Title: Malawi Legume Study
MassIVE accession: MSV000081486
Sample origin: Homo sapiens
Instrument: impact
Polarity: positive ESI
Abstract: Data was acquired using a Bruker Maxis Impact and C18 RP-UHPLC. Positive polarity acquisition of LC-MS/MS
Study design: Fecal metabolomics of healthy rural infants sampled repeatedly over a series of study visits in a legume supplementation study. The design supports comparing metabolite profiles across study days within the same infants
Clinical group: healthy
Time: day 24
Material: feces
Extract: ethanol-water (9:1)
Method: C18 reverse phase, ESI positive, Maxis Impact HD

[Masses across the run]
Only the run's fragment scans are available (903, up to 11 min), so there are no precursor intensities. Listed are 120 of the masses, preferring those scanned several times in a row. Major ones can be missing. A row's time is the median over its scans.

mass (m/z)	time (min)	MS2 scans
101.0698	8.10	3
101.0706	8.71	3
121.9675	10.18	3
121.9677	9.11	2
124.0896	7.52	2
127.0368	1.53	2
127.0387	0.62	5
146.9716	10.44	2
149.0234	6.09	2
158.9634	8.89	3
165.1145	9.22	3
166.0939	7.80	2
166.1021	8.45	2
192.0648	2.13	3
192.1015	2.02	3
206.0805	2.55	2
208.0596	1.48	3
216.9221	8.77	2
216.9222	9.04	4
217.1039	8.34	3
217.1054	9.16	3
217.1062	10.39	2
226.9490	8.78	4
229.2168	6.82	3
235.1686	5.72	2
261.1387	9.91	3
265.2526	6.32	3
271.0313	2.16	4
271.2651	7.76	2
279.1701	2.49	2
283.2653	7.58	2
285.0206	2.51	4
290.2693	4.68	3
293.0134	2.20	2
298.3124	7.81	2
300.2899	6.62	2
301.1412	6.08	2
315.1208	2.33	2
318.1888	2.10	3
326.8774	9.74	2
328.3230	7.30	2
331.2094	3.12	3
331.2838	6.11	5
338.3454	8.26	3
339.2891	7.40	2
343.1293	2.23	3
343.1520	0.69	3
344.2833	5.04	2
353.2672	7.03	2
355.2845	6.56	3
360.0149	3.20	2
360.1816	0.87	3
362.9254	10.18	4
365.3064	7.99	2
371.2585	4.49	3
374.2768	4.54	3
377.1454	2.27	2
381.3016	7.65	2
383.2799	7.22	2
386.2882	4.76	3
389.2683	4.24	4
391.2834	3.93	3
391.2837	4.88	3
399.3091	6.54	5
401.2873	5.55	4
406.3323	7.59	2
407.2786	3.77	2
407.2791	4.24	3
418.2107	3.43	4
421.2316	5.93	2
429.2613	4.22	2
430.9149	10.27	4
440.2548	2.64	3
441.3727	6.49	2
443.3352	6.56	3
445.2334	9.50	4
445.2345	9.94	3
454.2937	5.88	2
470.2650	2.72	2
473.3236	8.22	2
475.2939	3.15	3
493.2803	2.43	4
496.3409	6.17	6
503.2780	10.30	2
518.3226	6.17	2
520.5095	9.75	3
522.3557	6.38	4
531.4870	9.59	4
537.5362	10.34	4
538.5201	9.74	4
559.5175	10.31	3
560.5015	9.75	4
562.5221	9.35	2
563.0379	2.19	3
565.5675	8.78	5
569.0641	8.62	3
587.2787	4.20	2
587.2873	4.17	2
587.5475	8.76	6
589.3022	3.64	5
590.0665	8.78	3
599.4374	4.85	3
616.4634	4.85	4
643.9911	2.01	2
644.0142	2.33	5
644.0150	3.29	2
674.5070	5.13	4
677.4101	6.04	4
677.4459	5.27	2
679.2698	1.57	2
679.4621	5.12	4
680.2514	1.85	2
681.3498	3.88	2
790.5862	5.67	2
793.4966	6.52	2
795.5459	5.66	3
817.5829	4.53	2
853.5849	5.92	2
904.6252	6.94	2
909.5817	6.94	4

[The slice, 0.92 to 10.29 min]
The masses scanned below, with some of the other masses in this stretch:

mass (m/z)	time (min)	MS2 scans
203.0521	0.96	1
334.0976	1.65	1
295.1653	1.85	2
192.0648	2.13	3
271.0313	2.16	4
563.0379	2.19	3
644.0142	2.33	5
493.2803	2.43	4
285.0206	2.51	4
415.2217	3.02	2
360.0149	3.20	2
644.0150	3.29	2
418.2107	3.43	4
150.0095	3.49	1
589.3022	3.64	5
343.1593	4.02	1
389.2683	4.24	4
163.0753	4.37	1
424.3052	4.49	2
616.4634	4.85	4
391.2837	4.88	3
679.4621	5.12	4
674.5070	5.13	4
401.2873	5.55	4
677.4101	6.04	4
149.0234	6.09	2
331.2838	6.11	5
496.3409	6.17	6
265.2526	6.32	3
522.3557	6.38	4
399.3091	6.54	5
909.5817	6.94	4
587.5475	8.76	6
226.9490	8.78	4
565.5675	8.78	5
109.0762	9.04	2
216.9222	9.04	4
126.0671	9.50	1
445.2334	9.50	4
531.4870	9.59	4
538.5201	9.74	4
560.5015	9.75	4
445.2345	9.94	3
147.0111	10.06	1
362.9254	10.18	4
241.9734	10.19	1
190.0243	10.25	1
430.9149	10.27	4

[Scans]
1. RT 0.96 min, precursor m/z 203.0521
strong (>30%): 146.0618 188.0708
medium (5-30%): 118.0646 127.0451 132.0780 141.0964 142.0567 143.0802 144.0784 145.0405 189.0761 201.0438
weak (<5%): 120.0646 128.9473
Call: Probably not a sample metabolite as such: calcium adduct ion, CaC8H16OCl+.

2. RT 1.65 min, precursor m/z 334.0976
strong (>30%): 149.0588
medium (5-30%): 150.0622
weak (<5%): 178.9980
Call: Unknown.

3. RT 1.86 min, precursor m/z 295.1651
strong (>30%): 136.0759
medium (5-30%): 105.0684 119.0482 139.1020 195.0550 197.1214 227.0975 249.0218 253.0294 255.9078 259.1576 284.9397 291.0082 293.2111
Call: Ion C15H23N2O4+, likely [M+H]+ of C15H22N2O4; structure open. Class: Carboxylic acids and derivatives.
Peaks:
- 136.0759 C8H10NO+
- 119.0482 C8H7O+

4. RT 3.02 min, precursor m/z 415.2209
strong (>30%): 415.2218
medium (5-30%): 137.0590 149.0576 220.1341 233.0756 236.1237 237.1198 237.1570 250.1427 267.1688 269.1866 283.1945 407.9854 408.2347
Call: Tentative composition C23H31N2O5+. This scan alone may not settle the call.
Peaks:
- 415.2218 C23H31N2O5+ (precursor)
- 269.1866 C14H25N2O3+
- 267.1688 C14H23N2O3+
- 250.1427 C14H20NO3+
- 220.1341 C13H18NO2+
- 137.0590 C8H9O2+

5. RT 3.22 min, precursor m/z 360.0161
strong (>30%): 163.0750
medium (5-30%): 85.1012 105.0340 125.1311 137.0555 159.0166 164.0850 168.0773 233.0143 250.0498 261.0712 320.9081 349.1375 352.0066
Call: Small ions: 85.1012 C6H13+.

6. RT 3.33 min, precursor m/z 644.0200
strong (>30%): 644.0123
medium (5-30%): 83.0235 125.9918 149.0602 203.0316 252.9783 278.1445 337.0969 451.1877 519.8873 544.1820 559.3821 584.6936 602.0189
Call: Small ions: 83.0235 C3H3N2O+.

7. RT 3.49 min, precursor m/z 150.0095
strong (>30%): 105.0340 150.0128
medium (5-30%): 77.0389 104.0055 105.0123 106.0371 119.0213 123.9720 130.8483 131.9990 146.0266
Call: Neutral losses: H2O to 131.9990.

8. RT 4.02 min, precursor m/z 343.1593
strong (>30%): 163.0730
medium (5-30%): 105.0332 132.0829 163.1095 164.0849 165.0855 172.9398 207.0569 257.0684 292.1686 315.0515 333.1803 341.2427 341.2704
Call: Candidate ion formulas, none certain: C18H23N4OS+, score 0.14.

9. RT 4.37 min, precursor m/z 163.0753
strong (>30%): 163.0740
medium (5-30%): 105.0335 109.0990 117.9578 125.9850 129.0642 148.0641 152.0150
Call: Ion C10H11O2+, likely [M+H]+ of C10H10O2; structure open.

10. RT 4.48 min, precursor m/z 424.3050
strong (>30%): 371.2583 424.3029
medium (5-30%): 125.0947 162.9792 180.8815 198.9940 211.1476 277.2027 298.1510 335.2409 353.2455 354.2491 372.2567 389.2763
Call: Ion formula C24H42NO5+; adduct and structure open. Class: Steroids and steroid derivatives.
Peaks:
- 424.3029 C24H42NO5+ (precursor)
- 371.2583 C24H35O3+
- 353.2455 C24H33O2+
- 277.2027 C14H29O5+
- 211.1476 C16H19+
Structure candidates for C24H38O5 [M+NH4]+, most likely first:
- 3-alpha-7-beta-12-keto, CC(CCC(=O)O)C1CCC2C3C(O)CC4CC(O)CCC4(C)C3CC(=O)C12C: 26%
- 7-Ketodeoxycholic acid, CC(CCC(=O)O)C1CCC2C3C(=O)CC4CC(O)CCC4(C)C3CC(O)C12C: 12%
- 3beta,7alpha,12alpha-Trihydroxychol-5-en-24-oic Acid, CC(CCC(=O)O)C1CCC2C3C(O)C=C4CC(O)CCC4(C)C3CC(O)C12C: 4%
- 3-Dehydrocholic acid, CC(CCC(=O)O)C1CCC2C3C(O)CC4CC(=O)CCC4(C)C3CC(O)C12C: 3%
- not listed: 55%

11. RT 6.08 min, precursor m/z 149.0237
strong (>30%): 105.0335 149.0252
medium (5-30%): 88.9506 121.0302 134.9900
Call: Ion formula C8H5O3+; adduct and structure open.
Peaks:
- 149.0252 C8H5O3+ (precursor)
- 105.0335 C7H5O+

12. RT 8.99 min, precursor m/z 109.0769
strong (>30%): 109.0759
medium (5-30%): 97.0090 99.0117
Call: Tentative composition C6H9N2+. This scan alone may not settle the call.

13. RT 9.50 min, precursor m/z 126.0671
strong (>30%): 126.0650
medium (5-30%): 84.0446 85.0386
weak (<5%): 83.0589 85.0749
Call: Ion formula C5H8N3O+; adduct and structure open.
Peaks:
- 126.0650 C5H8N3O+ (precursor)
- 85.0386 C3H5N2O+
- 84.0446 C4H6NO+

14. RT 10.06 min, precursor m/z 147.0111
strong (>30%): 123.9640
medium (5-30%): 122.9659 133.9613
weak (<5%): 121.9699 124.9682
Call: Likely inorganic or metal-containing ion.

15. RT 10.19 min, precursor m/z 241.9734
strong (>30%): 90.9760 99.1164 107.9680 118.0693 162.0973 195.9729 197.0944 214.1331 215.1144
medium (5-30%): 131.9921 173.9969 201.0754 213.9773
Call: Neutral losses: CO to 213.9773.

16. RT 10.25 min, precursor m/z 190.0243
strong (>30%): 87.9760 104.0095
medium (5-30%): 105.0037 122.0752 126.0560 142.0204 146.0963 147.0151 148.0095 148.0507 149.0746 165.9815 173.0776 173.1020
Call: Not annotated.

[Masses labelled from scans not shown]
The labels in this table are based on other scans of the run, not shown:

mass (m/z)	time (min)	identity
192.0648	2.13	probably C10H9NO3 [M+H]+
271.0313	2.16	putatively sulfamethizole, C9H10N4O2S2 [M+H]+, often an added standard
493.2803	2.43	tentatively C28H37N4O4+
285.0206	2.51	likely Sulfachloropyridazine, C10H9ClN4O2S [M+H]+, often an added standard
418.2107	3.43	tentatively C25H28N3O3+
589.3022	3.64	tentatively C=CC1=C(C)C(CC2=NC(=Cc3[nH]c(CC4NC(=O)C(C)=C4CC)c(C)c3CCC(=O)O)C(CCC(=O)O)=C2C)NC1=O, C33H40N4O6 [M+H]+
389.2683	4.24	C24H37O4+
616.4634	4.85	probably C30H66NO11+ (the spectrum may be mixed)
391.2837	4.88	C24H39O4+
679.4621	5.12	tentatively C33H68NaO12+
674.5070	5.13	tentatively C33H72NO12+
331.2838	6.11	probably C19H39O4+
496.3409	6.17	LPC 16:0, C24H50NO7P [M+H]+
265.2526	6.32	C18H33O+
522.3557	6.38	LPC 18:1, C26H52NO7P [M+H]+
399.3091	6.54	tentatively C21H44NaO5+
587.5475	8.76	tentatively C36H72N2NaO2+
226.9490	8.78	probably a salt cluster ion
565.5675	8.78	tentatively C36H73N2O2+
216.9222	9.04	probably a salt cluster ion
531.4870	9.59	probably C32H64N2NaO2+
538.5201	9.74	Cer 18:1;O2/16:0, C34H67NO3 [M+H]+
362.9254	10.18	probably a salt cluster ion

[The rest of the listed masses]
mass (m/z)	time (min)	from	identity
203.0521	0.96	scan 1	probably a calcium adduct ion
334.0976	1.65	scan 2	no label
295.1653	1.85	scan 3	probably C15H22N2O4 [M+H]+
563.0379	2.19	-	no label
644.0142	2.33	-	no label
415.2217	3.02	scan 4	tentatively C23H31N2O5+
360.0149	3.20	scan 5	no label
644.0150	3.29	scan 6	no label
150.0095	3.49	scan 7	no label
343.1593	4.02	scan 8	no label
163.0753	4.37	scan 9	probably C10H10O2 [M+H]+
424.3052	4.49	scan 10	C24H42NO5+
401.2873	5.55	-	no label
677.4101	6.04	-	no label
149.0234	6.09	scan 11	C8H5O3+
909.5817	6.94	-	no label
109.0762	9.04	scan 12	tentatively C6H9N2+
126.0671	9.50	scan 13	C5H8N3O+
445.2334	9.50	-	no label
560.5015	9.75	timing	probably [M+Na]+ of the molecule that gives 538.5201 (Cer 18:1;O2/16:0)
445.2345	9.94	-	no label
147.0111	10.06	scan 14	probably an inorganic or metal-containing ion
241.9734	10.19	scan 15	no label
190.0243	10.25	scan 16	no label
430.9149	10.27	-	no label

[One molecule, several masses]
- At 9.74 min, 2 masses probably come from one molecule, Cer 18:1;O2/16:0 (C34H67NO3): 538.5201 [M+H]+ and 560.5015 [M+Na]+.